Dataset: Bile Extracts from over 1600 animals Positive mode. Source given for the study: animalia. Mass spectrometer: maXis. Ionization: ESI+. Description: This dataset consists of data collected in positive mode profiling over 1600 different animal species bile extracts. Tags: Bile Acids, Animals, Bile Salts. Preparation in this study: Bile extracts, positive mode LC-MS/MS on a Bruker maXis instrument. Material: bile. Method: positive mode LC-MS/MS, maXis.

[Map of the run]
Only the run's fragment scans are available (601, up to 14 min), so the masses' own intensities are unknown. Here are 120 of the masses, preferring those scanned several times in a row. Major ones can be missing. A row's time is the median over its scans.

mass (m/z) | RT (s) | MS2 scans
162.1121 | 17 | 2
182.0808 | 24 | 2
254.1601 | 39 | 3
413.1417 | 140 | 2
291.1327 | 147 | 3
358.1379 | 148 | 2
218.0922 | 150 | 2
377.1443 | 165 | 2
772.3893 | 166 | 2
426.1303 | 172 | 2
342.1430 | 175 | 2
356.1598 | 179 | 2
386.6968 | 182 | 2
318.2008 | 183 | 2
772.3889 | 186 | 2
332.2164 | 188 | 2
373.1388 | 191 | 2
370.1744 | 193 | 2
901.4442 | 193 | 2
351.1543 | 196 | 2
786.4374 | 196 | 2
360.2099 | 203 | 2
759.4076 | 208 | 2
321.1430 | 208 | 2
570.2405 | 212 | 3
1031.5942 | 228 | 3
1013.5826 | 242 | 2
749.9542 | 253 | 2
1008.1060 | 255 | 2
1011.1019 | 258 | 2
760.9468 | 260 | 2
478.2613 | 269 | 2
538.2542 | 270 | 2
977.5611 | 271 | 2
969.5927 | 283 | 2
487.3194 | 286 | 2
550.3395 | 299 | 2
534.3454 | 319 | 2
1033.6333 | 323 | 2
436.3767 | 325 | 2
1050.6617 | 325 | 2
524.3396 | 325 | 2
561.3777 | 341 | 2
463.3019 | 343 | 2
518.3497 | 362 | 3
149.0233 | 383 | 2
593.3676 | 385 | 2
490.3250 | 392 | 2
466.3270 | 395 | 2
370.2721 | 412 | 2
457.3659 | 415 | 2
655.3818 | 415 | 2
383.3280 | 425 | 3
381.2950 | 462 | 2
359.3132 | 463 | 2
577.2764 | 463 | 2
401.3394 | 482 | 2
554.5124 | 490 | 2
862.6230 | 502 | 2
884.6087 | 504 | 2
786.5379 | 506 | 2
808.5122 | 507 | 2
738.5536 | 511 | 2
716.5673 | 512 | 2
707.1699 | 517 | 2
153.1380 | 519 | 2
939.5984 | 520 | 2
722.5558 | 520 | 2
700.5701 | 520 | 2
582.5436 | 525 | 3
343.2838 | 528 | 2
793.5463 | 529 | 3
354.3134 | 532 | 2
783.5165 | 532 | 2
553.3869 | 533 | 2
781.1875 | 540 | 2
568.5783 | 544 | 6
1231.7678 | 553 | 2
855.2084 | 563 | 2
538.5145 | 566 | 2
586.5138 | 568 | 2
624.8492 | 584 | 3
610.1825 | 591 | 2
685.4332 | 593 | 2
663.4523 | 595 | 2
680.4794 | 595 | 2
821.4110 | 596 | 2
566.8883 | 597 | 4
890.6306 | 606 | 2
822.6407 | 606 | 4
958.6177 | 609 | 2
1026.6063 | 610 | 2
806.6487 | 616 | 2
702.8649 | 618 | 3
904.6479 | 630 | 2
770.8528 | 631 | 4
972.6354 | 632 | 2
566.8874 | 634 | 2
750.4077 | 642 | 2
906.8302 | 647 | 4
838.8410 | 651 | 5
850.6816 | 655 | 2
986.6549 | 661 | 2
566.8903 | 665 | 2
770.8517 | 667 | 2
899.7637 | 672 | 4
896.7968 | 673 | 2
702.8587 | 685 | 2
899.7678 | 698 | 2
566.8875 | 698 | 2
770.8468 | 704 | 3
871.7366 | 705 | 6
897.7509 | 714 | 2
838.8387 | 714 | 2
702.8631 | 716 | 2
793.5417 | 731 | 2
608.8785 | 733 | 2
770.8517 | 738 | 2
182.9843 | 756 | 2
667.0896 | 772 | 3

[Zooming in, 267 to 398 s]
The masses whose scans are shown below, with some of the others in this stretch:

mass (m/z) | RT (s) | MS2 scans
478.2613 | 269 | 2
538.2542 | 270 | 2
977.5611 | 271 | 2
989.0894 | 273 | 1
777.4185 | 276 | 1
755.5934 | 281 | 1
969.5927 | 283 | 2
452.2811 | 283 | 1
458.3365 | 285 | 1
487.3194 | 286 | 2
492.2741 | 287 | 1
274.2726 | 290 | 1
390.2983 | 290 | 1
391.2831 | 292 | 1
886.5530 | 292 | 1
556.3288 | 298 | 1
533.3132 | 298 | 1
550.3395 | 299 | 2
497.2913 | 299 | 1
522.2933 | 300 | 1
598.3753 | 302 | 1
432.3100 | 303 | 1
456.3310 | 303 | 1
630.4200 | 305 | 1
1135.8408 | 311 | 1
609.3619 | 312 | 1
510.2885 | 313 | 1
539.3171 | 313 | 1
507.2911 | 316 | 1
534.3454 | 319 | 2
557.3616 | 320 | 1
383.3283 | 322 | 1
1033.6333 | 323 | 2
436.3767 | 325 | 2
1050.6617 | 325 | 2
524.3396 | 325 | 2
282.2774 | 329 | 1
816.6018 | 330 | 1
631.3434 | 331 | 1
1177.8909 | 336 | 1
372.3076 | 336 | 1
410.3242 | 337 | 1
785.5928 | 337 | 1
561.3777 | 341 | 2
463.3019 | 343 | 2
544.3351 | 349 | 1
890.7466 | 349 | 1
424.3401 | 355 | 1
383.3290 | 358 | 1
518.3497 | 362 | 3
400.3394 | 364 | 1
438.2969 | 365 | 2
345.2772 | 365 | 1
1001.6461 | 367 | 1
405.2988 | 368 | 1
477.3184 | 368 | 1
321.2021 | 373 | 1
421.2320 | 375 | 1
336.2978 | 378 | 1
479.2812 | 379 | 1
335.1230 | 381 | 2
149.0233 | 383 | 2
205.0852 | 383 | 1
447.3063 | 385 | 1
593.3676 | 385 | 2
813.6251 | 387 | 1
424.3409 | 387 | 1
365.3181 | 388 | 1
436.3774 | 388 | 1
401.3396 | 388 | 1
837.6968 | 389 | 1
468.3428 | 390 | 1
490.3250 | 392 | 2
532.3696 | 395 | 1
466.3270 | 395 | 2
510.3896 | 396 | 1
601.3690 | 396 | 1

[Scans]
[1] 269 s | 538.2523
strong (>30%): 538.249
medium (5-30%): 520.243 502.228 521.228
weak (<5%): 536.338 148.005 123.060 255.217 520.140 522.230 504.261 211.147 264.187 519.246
Formula candidates: C27H35F3N3O5+, score 0.11. Precursor loses NH3 to 521.228, H2O to 520.243, H2S to 504.261, 2 H2O to 502.228.

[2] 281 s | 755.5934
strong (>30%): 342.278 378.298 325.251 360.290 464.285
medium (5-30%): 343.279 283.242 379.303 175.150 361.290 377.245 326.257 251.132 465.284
Composition C46H79N2O6+; not identified further. Likely class: Steroids and steroid derivatives.
Peaks: 378.298: C23H40NO3+ | 360.290: C23H38NO2+ | 342.278: C23H36NO+ | 283.242: C21H31+

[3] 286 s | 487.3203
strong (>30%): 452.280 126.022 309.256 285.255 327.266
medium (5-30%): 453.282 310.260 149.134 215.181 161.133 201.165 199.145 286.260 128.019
Precursor loses H2O + NH3 to 452.280. Small ions: 161.133 C12H17+.

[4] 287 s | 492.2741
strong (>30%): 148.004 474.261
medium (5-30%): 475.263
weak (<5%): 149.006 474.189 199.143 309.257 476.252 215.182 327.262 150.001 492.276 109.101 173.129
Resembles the [M+Na]+ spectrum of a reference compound (CC(CCC(=O)NCCS(=O)(=O)O)C1CCC2C3CCC4CCCCC4(C)C3CC(O)C12C, m/z 506.2911); the precursor differs by -CH2. Likely C25H43NO5S, observed as [M+Na]+. The scaffold is a hypothesis.
Peaks: 492.276: C25H43NNaO5S+ precursor | 474.261: C25H41NNaO4S+ | 150.001: C7H4NOS+

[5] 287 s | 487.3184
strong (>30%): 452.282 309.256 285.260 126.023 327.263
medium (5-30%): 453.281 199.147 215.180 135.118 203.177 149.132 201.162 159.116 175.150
Appears at about the same time as scan 4, and the two masses fit one molecule, C25H43NO5S, as [M+Na]+ there and [M+NH4]+ here. Going by this scan only: Formula candidates: C25H47N2O5S+, score 0.25. Precursor loses H2O + NH3 to 452.282. Small ions: 149.132 C11H17+, 135.118 C10H15+.

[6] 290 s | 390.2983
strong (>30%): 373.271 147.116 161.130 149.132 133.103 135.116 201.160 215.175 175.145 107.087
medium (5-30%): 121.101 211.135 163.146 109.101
Composition C24H40NO3+; not identified further.
Peaks: 373.271: C24H37O3+ | 163.146: C12H19+ | 161.130: C12H17+ | 149.132: C11H17+ | 147.116: C11H15+ | 135.116: C10H15+ | 121.101: C9H13+ | 109.101: C8H13+

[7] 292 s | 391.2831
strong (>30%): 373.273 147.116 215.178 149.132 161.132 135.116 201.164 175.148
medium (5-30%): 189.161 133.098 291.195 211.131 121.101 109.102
Level 2: C24H40O5 | [M+H-H2O]+ | CC(CC(O)C(=O)O)C1CCC2C3C(O)CC4CC(O)CCC4(C)C3CCC12C The isomer CC(CC(O)C(=O)O)C1CCC2C3CCC4CC(O)CCC4(C)C3CC(O)C12C fits about as well.
Peaks: 373.273: C24H37O3+ | 291.195: C18H27O3+ | 215.178: C16H23+ | 211.131: C12H19O3+ | 201.164: C15H21+ | 189.161: C14H21+ | 175.148: C13H19+ | 161.132: C12H17+ | 149.132: C11H17+ | 147.116: C11H15+ | 135.116: C10H15+ | 121.101: C9H13+ | 109.102: C8H13+

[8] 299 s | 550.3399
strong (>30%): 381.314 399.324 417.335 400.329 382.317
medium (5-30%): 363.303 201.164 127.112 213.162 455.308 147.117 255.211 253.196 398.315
Likely CC(CCCC(C)(O)COS(=O)(=O)O)C1CCC2C3C(O)CC4CC(O)CCC4(C)C3CC(O)C12C or a close isomer (C27H48O8S, [M+NH4]+).
Ranked candidates for C27H48O8S [M+NH4]+: CC(CCCC(C)(O)COS(=O)(=O)O)C1CCC2C3C(O)CC4CC(O)CCC4(C)C3CC(O)C12C (0.17) | 5b-Cyprinol sulfate, CC(CCCC(CO)COS(=O)(=O)O)C1CCC2C3C(O)CC4CC(O)CCC4(C)C3CC(O)C12C (0.08) | none of these (0.75)
Peaks: 417.335: C24H49O3S+ | 399.324: C24H47O2S+ | 381.314: C24H45OS+ | 213.162: C16H21+ | 201.164: C15H21+ | 147.117: C11H15+ | 127.112: C8H15O+

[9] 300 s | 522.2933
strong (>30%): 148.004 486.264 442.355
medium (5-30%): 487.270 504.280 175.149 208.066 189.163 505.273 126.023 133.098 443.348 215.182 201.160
Precursor loses H2O to 504.280.

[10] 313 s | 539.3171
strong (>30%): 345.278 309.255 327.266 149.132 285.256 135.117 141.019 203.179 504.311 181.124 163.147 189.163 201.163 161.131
Likely formula C29H46O9 ([M+H]+, ion C29H47O9+).
Peaks: 345.278: C23H37O2+ | 327.266: C23H35O+ | 309.255: C23H33+ | 285.256: C21H33+ | 203.179: C15H23+ | 201.163: C15H21+ | 189.163: C14H21+ | 163.147: C12H19+ | 161.131: C12H17+ | 149.132: C11H17+ | 141.019: C6H5O4+ | 135.117: C10H15+

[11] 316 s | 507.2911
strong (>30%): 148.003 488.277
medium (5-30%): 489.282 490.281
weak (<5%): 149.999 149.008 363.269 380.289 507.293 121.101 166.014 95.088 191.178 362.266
[M+Na]+ of C26H45NO5S; a weak lead is Taurolithocholic acid, CC(CCC(=O)NCCS(=O)(=O)O)C1CCC2C3CCC4CC(O)CCC4(C)C3CCC12C or something close to it. The selected precursor is its M+1 isotope peak.

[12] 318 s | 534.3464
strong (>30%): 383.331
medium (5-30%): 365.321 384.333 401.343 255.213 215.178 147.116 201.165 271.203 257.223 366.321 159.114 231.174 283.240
Likely formula C27H48O7S ([M+NH4]+, ion C27H52NO7S+). A better scan would help confirm this.
Peaks: 401.343: C24H49O2S+ | 383.331: C24H47OS+ | 365.321: C24H45S+ | 283.240: C21H31+ | 271.203: C19H27O+ | 257.223: C19H29+ | 255.213: C16H31S+ | 231.174: C16H23O+ | 215.178: C16H23+ | 201.165: C12H25S+ | 147.116: C11H15+

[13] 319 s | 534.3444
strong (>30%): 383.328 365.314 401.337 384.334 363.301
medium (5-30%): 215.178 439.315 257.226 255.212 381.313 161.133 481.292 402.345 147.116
Composition C27H52NO7S+; not identified further. A better scan would help confirm this.

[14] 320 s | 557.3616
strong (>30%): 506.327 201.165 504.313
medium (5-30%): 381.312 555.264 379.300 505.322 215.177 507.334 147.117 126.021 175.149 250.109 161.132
Best ion formula, uncertain: C29H53N2O6S+. This ion alone may not settle the call.
Peaks: 504.313: C29H46NO4S+ | 250.109: C10H20NO4S+ | 215.177: C16H23+ | 175.149: C13H19+ | 161.132: C12H17+ | 147.117: C11H15+ | 126.021: C2H8NO3S+

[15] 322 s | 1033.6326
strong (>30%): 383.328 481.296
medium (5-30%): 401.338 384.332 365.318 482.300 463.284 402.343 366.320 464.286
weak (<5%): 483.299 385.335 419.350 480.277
Comes out with scan 12, and the two masses fit one molecule, C27H48O7S, as [M+NH4]+ there and [2M+H]+ here. The ion is then C54H97O14S2+.
Peaks: 401.338: C27H45O2+ | 383.328: C27H43O+ | 365.318: C27H41+

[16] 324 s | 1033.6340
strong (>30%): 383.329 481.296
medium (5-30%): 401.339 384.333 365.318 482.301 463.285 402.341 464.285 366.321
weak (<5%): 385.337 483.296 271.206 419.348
Appears at about the same time as scan 12, and the two masses fit one molecule, C27H48O7S, as [M+NH4]+ there and [2M+H]+ here. That would make the ion C54H97O14S2+.
Peaks: 401.339: C27H45O2+ | 383.329: C27H43O+ | 365.318: C27H41+

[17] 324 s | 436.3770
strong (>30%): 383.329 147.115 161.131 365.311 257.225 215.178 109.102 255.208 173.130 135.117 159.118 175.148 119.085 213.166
Best ion formula, uncertain: C27H50NO3+.
Peaks: 383.329: C27H43O+ | 215.178: C16H23+ | 175.148: C13H19+ | 173.130: C13H17+ | 161.131: C12H17+ | 159.118: C12H15+ | 147.115: C11H15+ | 135.117: C10H15+ | 119.085: C9H11+

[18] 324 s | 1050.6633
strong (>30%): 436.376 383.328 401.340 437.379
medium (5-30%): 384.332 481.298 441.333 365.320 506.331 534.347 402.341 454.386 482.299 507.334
Likely formula C27H48O7S ([2M+NH4]+, ion C54H100NO14S2+). This ion alone may not settle the call.
Peaks: 454.386: C27H52NO4+ | 441.333: C29H45O3+ | 436.376: C27H50NO3+ | 383.328: C27H43O+

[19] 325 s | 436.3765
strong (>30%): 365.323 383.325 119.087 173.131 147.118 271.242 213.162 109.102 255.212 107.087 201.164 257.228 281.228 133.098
Best ion formula, uncertain: C27H50NO3+. Much of the strong signal is not assigned to this ion.

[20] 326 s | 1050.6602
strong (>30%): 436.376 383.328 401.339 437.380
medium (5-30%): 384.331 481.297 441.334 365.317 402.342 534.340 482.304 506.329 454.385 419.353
Likely formula C27H48O7S ([2M+NH4]+, ion C54H100NO14S2+). Likely class: Steroids and steroid derivatives. This ion alone may not settle the call.
Peaks: 454.385: C27H52NO4+ | 441.334: C29H45O3+ | 436.376: C27H50NO3+ | 401.339: C27H45O2+ | 383.328: C27H43O+ | 365.317: C27H41+

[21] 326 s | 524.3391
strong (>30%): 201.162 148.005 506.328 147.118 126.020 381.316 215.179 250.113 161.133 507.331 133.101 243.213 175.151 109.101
Composition C29H50NO5S+; not identified further. A better scan would help confirm this.
Peaks: 506.328: C29H48NO4S+ | 243.213: C15H31S+ | 215.179: C16H23+ | 201.162: C15H21+ | 175.151: C10H23S+ | 161.133: C12H17+ | 148.005: C4H6NO3S+ | 147.118: C11H15+ | 133.101: C10H13+ | 126.020: C2H8NO3S+ | 109.101: C8H13+

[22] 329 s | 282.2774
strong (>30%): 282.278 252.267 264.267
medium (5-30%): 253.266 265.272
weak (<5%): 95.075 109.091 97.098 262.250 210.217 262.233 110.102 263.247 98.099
Likely formula C18H35NO ([M+H]+, ion C18H36NO+). A better scan would help confirm this.
Peaks: 282.278: C18H36NO+ precursor | 264.267: C18H34N+ | 252.267: C17H34N+

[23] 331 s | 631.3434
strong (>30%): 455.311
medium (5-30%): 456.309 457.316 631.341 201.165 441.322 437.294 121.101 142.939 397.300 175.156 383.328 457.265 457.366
Best ion formula, uncertain: C33H52NaO10+. A better scan would help confirm this.
Peaks: 631.341: C33H52NaO10+ precursor | 455.311: C27H44NaO4+ | 441.322: C25H45O6+ | 201.165: C15H21+ | 121.101: C9H13+

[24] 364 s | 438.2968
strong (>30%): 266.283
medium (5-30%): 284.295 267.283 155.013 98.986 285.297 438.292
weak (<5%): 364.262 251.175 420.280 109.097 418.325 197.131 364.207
Level 3: C21H44NO6P | [M+H]+ | LPE O-16:1 or isomer.
Peaks: 438.292: C21H45NO6P+ precursor | 364.262: C18H39NO4P+ | 284.295: C18H38NO+ | 266.283: C18H36N+

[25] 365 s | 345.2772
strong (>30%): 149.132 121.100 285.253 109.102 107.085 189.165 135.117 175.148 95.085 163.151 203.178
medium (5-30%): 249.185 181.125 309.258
Composition C23H37O2+; not identified further. Likely class: Steroids and steroid derivatives.
Ranked candidates: Norlithocholic acid, CC(CC(=O)O)C1CCC2C3CCC4CC(O)CCC4(C)C3CCC12C as [M+H-H2O]+ (0.22) | CC(CCC(=O)O)C1CCC2C1CCC1C2CCC2CC(O)CCC21C as [M+H-H2O]+ (0.11) | CC(CC(=O)O)C1CCC2C3C(O)CC4CCCCC4(C)C3CCC12C as [M+H-H2O]+ (0.06) | Cardanolide, CC12CCCCC1CCC1C2CCC2(C)C(C3COC(=O)C3)CCC12 as [M+H]+ (0.04) | none of these (0.57)
Peaks: 309.258: C23H33+ | 249.185: C16H25O2+ | 203.178: C15H23+ | 189.165: C14H21+ | 175.148: C13H19+ | 149.132: C11H17+ | 135.117: C10H15+ | 121.100: C9H13+ | 109.102: C8H13+ | 107.085: C8H11+ | 95.085: C7H11+

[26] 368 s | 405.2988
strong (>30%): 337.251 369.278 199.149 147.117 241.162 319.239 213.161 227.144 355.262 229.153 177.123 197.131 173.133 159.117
Composition C25H41O4+; not identified further.
Peaks: 369.278: C25H37O2+ | 355.262: C24H35O2+ | 337.251: C24H33O+ | 319.239: C24H31+ | 197.131: C15H17+ | 173.133: C13H17+ | 159.117: C12H15+ | 147.117: C11H15+

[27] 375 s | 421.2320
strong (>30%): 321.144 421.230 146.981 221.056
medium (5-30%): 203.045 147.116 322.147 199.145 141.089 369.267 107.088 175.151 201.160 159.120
Likely formula C18H39O7P ([M+Na]+, ion C18H39NaO7P+). Likely class: Organic phosphoric acids and derivatives.
Ranked candidates for C18H39O7P [M+Na]+: Tri(butoxyethyl)phosphate, CCCCOCCOP(=O)(OCCOCCCC)OCCOCCCC (0.16) | none of these (0.84)
Peaks: 421.230: C18H39NaO7P+ precursor | 321.144: C12H27NaO6P+ | 147.116: C11H15+ | 146.981: C2H5NaO4P+ | 141.089: C6H14NaO2+

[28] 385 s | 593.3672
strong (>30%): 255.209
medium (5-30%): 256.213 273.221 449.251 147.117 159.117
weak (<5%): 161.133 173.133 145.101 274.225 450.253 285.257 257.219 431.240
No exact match. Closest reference: Timosaponin a1, CC1CCC2(OC1)OC1CC3C4CCC5CC(OC6OC(CO)C(O)C(O)C6O)CCC5(C)C4CCC3(C)C1C2C ([M+H]+ 579.3891), shifted by +13.9793 (+O -H2). Likely C33H52O9, observed as [M+H]+. The formula is firmer than the structure.
Peaks: 449.251: C25H37O7+ | 285.257: C21H33+ | 273.221: C19H29O+ | 255.209: C19H27+ | 173.133: C13H17+ | 161.133: C12H17+ | 159.117: C12H15+ | 147.117: C11H15+ | 145.101: C11H13+

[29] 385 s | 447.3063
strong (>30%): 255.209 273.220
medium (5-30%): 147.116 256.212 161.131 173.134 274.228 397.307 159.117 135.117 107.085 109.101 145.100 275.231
Likely formula C27H42O5 ([M+H]+, ion C27H43O5+).
Peaks: 273.220: C19H29O+ | 255.209: C19H27+ | 161.131: C12H17+ | 159.117: C12H15+ | 147.116: C11H15+ | 145.100: C11H13+ | 135.117: C10H15+ | 109.101: C8H13+ | 107.085: C8H11+

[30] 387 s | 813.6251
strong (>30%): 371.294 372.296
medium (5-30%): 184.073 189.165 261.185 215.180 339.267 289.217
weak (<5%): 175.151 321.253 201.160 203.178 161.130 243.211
Composition C50H85O8+; not identified further. Likely class: Steroids and steroid derivatives.
Peaks: 371.294: C25H39O2+ | 339.267: C24H35O+ | 289.217: C19H29O2+ | 261.185: C17H25O2+ | 215.180: C16H23+ | 203.178: C15H23+ | 189.165: C14H21+ | 161.130: C12H17+

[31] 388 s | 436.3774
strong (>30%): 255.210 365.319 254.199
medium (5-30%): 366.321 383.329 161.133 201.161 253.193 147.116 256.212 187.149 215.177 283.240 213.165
Composition C27H50NO3+; not identified further. Much of the strong signal is not assigned to this ion.

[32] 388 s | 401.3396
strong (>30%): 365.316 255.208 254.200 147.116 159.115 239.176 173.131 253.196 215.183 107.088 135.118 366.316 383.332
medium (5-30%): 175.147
Composition C27H45O2+; not identified further.
Peaks: 383.332: C27H43O+ | 365.316: C27H41+ | 255.208: C19H27+ | 175.147: C13H19+ | 173.131: C13H17+ | 159.115: C12H15+ | 147.116: C11H15+

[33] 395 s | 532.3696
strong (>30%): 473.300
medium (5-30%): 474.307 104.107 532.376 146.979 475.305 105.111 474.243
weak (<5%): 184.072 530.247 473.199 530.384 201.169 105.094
Level 3: C26H56NO6P | [M+Na]+ | LPC O-18:0 or isomer.
Peaks: 532.376: C26H56NNaO6P+ precursor | 473.300: C23H47NaO6P+ | 104.107: C5H14NO+

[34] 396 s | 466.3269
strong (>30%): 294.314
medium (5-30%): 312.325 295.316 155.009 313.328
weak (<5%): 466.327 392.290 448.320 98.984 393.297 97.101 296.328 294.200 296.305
Likely formula C23H48NO6P ([M+H]+, ion C23H49NO6P+).
Ranked candidates for C23H48NO6P [M+H]+: CCCCCCCCC=CCCCCCCCCNCCOP(=O)(O)OCC(O)CO (in silico) (0.09) | none of these (0.91)
Peaks: 466.327: C23H49NO6P+ precursor | 312.325: C20H42NO+ | 294.314: C20H40N+ | 155.009: C3H8O5P+

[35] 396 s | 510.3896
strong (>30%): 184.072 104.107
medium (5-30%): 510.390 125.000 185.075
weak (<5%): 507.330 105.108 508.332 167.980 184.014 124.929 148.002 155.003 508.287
Comes out with scan 33, and together they fit one molecule, C26H56NO6P, as [M+Na]+ there and [M+H]+ here. Probably LPC O-18:0, C26H56NO6P, as [M+H]+.
Peaks: 510.390: C26H57NO6P+ precursor | 184.072: C5H15NO4P+ | 125.000: C2H6O4P+ | 104.107: C5H14NO+

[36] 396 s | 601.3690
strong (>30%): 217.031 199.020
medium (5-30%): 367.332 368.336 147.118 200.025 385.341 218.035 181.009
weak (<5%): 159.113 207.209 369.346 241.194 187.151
Likely formula C33H54O8 ([M+Na]+, ion C33H54NaO8+).
Peaks: 385.341: C25H46NaO+ | 217.031: C6H10NaO7+ | 199.020: C6H8NaO6+ | 181.009: C6H6NaO5+

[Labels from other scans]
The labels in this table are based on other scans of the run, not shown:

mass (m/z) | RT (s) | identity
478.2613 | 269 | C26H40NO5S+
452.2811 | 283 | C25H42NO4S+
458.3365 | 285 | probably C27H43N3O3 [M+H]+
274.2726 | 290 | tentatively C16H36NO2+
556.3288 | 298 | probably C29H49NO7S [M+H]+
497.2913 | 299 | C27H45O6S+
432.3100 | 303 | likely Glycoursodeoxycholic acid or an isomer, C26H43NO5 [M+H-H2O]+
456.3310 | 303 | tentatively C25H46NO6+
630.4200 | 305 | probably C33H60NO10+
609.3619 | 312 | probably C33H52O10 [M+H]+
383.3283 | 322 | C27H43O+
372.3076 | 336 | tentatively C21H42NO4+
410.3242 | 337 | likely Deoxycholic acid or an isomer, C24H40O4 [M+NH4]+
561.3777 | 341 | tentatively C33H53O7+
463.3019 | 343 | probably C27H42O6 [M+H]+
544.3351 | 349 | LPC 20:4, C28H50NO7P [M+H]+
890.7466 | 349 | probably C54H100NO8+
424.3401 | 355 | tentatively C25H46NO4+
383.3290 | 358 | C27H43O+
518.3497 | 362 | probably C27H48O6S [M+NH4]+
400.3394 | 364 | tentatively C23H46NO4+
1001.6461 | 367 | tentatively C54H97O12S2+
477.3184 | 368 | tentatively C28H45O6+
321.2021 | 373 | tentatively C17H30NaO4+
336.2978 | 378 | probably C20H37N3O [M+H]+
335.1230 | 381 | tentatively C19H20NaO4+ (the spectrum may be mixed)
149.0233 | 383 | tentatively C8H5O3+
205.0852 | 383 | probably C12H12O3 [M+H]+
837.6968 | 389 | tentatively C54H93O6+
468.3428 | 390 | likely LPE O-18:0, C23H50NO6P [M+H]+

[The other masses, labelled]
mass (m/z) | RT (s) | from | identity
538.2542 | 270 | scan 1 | unknown
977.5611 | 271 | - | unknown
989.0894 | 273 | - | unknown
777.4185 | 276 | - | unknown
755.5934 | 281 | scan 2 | C46H79N2O6+
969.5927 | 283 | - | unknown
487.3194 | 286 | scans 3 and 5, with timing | probably [M+NH4]+ of the molecule that gives 492.2741 (C25H43NO5S)
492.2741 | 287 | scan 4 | probably C25H43NO5S [M+Na]+
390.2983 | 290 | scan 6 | C24H40NO3+
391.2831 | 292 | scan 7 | putatively CC(CC(O)C(=O)O)C1CCC2C3C(O)CC4CC(O)CCC4(C)C3CCC12C or an isomer, C24H40O5 [M+H-H2O]+
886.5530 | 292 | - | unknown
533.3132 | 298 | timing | probably [M+H]+ of the molecule that gives 550.3395 (C27H48O8S)
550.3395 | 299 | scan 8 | likely CC(CCCC(C)(O)COS(=O)(=O)O)C1CCC2C3C(O)CC4CC(O)CCC4(C)C3CC(O)C12C or an isomer, C27H48O8S [M+NH4]+
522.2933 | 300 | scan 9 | unknown
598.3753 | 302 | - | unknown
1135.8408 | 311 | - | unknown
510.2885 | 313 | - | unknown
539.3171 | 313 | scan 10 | probably C29H46O9 [M+H]+
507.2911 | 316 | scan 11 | perhaps an isotope peak of C26H45NNaO5S+
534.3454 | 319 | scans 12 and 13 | probably C27H48O7S [M+NH4]+
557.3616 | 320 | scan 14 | tentatively C29H53N2O6S+
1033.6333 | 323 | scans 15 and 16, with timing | probably [2M+H]+ of the molecule that gives 534.3454 (C27H48O7S)
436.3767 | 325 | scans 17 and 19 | tentatively C27H50NO3+
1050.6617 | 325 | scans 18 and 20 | probably C27H48O7S [2M+NH4]+
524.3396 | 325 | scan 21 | probably C29H50NO5S+
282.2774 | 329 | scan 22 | probably C18H35NO [M+H]+
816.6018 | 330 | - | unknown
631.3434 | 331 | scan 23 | tentatively C33H52NaO10+
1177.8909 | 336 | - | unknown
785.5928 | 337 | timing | probably [2M+H]+ of the molecule that gives 410.3242 (likely Deoxycholic acid or an isomer)
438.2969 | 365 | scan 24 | tentatively LPE O-16:1 or an isomer, C21H44NO6P [M+H]+
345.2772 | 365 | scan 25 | C23H37O2+
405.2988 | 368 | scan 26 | C25H41O4+
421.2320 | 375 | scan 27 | probably C18H39O7P [M+Na]+
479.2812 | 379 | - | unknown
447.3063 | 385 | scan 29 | probably C27H42O5 [M+H]+
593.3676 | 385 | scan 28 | probably C33H52O9 [M+H]+
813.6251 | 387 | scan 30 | C50H85O8+
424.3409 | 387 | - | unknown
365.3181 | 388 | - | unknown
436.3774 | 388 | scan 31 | probably C27H50NO3+ (the spectrum may be mixed)
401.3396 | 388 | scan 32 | C27H45O2+
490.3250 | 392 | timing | probably [M+Na]+ of the molecule that gives 468.3428 (likely LPE O-18:0)
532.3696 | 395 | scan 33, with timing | probably [M+Na]+ of the molecule that gives 510.3896 (likely LPC O-18:0)
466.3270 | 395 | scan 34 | probably C23H48NO6P [M+H]+
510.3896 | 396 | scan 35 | likely LPC O-18:0, C26H56NO6P [M+H]+
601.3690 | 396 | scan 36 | probably C33H54O8 [M+Na]+

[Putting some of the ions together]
- At 287 s, 2 masses probably come from one molecule, C25H43NO5S: 492.2741 [M+Na]+ and 487.3194 [M+NH4]+.
- At 299 s, 2 masses probably come from one molecule, likely CC(CCCC(C)(O)COS(=O)(=O)O)C1CCC2C3C(O)CC4CC(O)CCC4(C)C3CC(O)C12C or an isomer (C27H48O8S): 550.3395 [M+NH4]+ and 533.3132 [M+H]+.
- At 319 s, 2 masses probably come from one molecule, C27H48O7S: 534.3454 [M+NH4]+ and 1033.6333 [2M+H]+.
- At 337 s, 2 masses probably come from one molecule, likely Deoxycholic acid or an isomer (C24H40O4): 410.3242 [M+NH4]+ and 785.5928 [2M+H]+.
- At 390 s, 2 masses probably come from one molecule, likely LPE O-18:0 (C23H50NO6P): 468.3428 [M+H]+ and 490.3250 [M+Na]+.
- At 396 s, 2 masses probably come from one molecule, likely LPC O-18:0 (C26H56NO6P): 510.3896 [M+H]+ and 532.3696 [M+Na]+.